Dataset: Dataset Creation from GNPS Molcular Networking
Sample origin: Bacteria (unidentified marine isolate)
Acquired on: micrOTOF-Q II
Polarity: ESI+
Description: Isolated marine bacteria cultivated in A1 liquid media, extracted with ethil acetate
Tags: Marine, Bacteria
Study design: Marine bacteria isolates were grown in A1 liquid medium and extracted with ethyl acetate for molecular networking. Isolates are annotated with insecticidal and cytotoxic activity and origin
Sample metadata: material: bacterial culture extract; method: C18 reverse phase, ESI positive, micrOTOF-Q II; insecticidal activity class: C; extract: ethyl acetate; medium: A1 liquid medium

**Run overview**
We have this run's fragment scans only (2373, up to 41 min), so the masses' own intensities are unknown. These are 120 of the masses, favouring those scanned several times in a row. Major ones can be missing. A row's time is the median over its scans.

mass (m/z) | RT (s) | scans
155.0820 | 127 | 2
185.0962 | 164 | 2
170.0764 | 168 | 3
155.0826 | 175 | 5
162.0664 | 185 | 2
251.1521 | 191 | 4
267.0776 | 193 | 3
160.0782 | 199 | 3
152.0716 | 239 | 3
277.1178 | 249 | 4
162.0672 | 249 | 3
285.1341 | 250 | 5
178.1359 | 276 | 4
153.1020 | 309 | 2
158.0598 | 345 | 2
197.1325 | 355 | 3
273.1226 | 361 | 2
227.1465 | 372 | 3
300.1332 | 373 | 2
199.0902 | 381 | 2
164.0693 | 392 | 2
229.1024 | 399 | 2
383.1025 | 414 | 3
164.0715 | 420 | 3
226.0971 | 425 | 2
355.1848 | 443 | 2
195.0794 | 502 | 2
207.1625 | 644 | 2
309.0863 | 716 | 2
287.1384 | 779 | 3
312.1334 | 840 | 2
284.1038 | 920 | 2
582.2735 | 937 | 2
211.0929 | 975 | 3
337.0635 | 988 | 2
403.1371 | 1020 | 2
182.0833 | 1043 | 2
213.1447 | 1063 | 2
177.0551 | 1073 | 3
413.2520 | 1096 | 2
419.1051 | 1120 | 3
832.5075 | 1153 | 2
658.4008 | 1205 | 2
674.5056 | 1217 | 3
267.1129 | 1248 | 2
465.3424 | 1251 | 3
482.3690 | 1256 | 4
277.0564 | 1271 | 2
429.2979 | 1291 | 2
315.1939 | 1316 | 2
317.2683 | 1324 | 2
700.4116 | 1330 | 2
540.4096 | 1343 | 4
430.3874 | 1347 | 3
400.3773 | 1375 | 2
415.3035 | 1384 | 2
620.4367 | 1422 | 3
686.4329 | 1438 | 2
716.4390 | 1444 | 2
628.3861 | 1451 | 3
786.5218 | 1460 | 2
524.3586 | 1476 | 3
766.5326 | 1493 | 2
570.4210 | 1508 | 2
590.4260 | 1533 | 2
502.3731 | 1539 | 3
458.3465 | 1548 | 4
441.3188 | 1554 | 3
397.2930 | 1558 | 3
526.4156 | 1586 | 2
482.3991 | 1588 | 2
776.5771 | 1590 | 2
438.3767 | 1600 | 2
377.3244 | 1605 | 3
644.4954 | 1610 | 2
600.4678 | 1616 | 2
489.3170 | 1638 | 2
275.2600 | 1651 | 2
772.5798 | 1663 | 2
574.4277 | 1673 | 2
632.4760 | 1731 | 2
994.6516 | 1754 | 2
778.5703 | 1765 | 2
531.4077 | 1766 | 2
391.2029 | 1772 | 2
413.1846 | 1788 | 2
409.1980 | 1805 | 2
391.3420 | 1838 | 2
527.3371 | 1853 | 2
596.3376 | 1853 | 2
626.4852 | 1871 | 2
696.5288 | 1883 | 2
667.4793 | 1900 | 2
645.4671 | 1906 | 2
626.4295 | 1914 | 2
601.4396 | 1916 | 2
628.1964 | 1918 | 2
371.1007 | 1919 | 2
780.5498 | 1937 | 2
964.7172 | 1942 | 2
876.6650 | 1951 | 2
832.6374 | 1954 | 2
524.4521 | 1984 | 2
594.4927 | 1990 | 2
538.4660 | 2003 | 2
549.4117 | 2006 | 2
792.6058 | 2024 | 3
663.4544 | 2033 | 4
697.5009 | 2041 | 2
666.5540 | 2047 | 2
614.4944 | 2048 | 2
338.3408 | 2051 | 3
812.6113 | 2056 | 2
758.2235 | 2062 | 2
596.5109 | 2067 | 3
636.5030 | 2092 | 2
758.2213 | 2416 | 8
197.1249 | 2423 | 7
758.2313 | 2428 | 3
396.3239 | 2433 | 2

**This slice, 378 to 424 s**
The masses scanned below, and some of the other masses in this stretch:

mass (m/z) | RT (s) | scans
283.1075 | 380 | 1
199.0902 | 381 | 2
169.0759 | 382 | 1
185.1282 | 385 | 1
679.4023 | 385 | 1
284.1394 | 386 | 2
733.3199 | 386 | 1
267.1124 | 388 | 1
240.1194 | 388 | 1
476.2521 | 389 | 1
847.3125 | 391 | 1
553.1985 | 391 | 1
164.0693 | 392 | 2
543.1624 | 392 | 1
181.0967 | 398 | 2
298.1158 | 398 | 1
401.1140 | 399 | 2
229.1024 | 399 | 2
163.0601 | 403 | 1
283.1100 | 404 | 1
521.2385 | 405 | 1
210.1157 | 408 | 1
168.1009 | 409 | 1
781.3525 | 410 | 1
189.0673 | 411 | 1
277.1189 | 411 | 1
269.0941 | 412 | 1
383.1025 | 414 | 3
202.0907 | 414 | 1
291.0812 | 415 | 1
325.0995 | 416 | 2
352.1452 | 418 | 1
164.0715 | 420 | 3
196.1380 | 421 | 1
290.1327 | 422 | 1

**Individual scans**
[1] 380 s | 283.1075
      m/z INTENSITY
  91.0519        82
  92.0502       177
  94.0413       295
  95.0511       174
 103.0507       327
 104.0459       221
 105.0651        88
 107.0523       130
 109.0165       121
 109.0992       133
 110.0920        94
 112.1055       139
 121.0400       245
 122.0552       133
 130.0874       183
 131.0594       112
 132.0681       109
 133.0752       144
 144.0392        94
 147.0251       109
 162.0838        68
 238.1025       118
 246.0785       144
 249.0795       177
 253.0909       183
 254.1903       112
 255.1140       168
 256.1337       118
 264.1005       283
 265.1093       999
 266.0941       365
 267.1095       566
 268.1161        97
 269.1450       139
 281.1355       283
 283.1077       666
The ion is C16H15N2O3+. Another ion of the same compound would help confirm this. Some main peaks are unassigned, so the spectrum may be mixed.

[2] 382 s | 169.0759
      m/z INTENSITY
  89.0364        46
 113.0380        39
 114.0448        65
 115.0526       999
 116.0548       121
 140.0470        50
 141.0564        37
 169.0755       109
Assigned product ions: 140.0470 C10H6N+, 115.0526 C9H7+, 89.0364 C7H5+. Tentatively Norharman, c1ccc2c(c1)[nH]c1cnccc12 (C11H8N2, [M+H]+). Confidence 0.59. Likely class: Indoles and derivatives.
Candidates for C11H8N2 [M+H]+, with the chance of each:
- Norharman, c1ccc2c(c1)[nH]c1cnccc12 (0.59)
- 5-Carboline, c1ccc2c(c1)[nH]c1ccncc12 (0.05)
- not listed (0.36)

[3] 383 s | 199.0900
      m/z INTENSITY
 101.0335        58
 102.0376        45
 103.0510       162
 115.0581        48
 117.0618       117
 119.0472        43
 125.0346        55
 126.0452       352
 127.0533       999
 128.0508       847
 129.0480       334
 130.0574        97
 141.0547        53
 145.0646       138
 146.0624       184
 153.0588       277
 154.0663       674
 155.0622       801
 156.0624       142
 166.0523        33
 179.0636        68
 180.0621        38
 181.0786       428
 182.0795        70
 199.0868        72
Precursor loses H2O to 181.0786, CH3NO to 154.0663. No formula scored well. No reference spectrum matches.

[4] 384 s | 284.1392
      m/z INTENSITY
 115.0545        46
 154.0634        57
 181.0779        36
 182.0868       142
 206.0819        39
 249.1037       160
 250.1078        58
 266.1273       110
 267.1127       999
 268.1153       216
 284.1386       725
Reads as metal adduct ion. Confidence 0.69.

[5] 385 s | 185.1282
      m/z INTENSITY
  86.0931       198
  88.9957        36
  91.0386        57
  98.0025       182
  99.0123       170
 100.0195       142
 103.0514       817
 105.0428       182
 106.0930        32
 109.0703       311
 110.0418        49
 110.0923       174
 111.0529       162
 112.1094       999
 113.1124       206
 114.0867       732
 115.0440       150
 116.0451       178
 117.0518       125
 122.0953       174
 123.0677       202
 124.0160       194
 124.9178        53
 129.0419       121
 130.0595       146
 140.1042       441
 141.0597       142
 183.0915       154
Fragments: 122.0953 C8H12N+, 111.0529 C5H7N2O+, 105.0428 C6H5N2+, 103.0514 C3H7N2O2+. Best ion formula, uncertain: C9H17N2O2+. Some main peaks are unassigned, so the spectrum may be mixed.

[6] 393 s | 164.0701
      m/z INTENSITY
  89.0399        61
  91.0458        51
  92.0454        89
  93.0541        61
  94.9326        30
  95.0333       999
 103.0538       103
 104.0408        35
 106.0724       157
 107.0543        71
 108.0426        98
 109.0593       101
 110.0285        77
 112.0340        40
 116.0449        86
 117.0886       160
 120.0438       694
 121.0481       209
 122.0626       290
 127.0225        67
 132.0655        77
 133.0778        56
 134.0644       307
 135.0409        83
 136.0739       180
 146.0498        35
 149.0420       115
Precursor loses CO to 136.0739. Fragments: 136.0739 C8H10NO+, 120.0438 C7H6NO+, 108.0426 C6H6NO+, 103.0538 C8H7+, 89.0399 C7H5+. Best ion formula, uncertain: C9H10NO2+. Some main peaks are unassigned, so the spectrum may be mixed.

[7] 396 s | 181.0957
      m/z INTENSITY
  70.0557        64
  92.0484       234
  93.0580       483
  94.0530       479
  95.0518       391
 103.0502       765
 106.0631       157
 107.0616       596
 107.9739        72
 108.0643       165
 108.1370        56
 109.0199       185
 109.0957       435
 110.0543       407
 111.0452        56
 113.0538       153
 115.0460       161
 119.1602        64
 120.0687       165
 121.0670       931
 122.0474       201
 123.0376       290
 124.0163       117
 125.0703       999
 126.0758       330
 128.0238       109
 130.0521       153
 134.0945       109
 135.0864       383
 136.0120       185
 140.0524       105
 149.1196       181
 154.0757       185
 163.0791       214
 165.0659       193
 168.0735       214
Precursor loses C2H5NO2 to 106.0631. The ion is C9H13N2O2+. Possibly formed in the source.

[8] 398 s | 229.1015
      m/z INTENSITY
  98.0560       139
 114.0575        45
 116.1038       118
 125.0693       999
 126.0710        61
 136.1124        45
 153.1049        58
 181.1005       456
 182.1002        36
Fragment formulas: 136.1124 C9H14N+, 125.0693 C6H9N2O+. Tentatively cyclo(methionylpropyl), CSCCC1NC(=O)C2CCCN2C1=O or a related isomer (C10H16N2O2S, [M+H]+). Confidence 0.54.

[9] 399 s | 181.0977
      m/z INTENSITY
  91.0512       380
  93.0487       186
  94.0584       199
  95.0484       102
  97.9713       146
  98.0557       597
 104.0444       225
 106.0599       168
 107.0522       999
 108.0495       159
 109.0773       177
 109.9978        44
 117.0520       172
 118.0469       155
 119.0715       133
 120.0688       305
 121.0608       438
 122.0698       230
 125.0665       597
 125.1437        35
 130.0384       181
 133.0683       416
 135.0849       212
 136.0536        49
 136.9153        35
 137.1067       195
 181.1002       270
Precursor loses CO2 to 137.1067. Fragment formulas: 137.1067 C8H13N2+, 109.0773 C6H9N2+, 91.0512 C2H7N2O2+. Best ion formula, uncertain: C9H13N2O2+. Possibly formed in the source. Some main peaks are unassigned, so the spectrum may be mixed.

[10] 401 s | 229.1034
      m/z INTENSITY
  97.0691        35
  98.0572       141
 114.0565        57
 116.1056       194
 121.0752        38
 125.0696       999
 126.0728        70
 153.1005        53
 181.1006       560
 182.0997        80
Precursor loses CH4S to 181.1006. Fragments: 125.0696 C6H9N2O+, 116.1056 C6H14NO+. Tentatively cyclo(methionylpropyl), CSCCC1NC(=O)C2CCCN2C1=O or a related isomer (C10H16N2O2S, [M+H]+). Confidence 0.50.

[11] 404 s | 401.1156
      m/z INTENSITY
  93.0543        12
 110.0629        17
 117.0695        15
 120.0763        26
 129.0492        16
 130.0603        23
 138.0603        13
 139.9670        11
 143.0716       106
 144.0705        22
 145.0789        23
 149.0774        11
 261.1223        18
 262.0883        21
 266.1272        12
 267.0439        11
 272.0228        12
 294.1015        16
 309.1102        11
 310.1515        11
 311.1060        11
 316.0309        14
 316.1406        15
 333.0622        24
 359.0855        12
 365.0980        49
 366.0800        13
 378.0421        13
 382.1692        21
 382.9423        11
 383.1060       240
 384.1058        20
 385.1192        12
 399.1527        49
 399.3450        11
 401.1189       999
Precursor loses H2O to 383.1060. Ranked ion formulas (unconfirmed): C20H21N2O5S+ 0.27. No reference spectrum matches.

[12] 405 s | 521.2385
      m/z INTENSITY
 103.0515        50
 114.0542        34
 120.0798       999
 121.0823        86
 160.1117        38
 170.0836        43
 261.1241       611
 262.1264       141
The ion is C28H33N4O6+. Confidence 0.98.

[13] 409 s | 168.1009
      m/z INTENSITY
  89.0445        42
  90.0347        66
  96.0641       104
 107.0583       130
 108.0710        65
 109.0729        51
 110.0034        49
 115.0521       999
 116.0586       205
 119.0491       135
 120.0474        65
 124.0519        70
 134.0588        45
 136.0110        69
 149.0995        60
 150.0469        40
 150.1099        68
Best ion formula, uncertain: C9H14NO2+. This scan alone may not settle the call. Confidence 0.85.

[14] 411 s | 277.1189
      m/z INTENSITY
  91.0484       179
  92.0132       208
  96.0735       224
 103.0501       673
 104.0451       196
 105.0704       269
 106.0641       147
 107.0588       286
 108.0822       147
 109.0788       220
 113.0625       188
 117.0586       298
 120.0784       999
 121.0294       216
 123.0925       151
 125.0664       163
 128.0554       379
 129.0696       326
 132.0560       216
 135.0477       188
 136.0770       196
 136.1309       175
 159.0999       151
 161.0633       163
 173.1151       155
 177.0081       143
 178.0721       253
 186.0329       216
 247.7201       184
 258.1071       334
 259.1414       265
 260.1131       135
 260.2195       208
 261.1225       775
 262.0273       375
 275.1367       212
Fragments with one fitting formula: 123.0925 C7H11N2+, 108.0822 C7H10N+. Ranked ion formulas (unconfirmed): C14H17N2O4+ 0.42. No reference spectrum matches.

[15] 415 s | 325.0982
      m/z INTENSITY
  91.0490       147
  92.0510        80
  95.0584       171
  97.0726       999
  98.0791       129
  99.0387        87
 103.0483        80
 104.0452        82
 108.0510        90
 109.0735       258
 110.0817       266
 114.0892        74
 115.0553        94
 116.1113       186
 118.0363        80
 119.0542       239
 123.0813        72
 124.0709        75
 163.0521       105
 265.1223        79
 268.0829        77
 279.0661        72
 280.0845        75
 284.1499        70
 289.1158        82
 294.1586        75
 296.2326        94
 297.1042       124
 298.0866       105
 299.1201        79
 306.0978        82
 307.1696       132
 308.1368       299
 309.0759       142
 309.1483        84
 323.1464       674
Precursor loses HCN to 298.0866, CO to 297.1042. Fragments with one fitting formula: 103.0483 C3H7N2O2+. No formula scored well. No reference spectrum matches.

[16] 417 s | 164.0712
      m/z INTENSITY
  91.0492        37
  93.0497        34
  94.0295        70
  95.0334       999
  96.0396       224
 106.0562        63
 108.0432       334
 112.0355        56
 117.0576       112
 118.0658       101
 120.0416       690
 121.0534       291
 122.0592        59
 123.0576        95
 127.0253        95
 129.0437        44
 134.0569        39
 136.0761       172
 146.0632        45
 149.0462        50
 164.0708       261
Precursor loses CO to 136.0761, CH2O2 to 118.0658. Fragments: 136.0761 C8H10NO+, 108.0432 C6H6NO+. C9H10NO2+; most likely C9H9NO2 as [M+H]+. No structure assigned. Some main peaks are unassigned, so the spectrum may be mixed.

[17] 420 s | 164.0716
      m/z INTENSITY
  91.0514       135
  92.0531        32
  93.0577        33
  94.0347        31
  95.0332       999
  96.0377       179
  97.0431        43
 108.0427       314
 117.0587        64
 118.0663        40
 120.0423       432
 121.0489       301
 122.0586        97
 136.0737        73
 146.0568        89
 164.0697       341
Fragments: 122.0586 C7H8NO+, 120.0423 C7H6NO+, 108.0427 C6H6NO+. C9H10NO2+; most likely C9H9NO2 as [M+H]+. No structure assigned. Some main peaks are unassigned, so the spectrum may be mixed.

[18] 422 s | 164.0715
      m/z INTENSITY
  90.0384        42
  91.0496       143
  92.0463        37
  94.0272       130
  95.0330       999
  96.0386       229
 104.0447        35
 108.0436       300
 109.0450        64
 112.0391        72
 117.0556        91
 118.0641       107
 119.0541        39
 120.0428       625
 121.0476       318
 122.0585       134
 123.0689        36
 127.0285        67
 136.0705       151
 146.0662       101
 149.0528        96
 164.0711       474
Precursor loses CH2O2 to 118.0641. Best ion formula, uncertain: C9H10NO2+. This scan alone may not settle the call. Some main peaks are unassigned, so the spectrum may be mixed.

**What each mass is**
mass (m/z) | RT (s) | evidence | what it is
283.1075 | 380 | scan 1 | probably C16H15N2O3+ (the spectrum may be mixed)
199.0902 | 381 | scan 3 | not assigned
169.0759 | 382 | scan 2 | tentatively Norharman, C11H8N2 [M+H]+
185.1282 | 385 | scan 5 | tentatively C9H17N2O2+ (the spectrum may be mixed)
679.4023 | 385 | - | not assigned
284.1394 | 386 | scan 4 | probably a metal adduct ion
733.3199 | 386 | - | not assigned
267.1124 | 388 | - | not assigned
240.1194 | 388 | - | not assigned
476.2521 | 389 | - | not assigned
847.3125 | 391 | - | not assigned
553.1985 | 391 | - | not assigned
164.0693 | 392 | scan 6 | tentatively C9H10NO2+ (the spectrum may be mixed)
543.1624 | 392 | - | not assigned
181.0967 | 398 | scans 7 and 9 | probably C9H13N2O2+
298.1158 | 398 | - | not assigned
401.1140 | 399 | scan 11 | not assigned
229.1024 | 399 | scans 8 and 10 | tentatively cyclo(methionylpropyl) or an isomer, C10H16N2O2S [M+H]+
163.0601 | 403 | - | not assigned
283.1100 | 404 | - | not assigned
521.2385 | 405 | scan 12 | C28H33N4O6+
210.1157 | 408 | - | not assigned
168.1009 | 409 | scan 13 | tentatively C9H14NO2+
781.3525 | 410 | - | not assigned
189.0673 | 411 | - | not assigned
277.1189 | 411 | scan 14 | not assigned
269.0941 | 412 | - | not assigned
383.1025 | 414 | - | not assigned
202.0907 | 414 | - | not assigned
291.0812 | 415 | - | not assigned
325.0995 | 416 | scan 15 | not assigned
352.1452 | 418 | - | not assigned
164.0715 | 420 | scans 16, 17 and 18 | probably C9H9NO2 [M+H]+ (the spectrum may be mixed)
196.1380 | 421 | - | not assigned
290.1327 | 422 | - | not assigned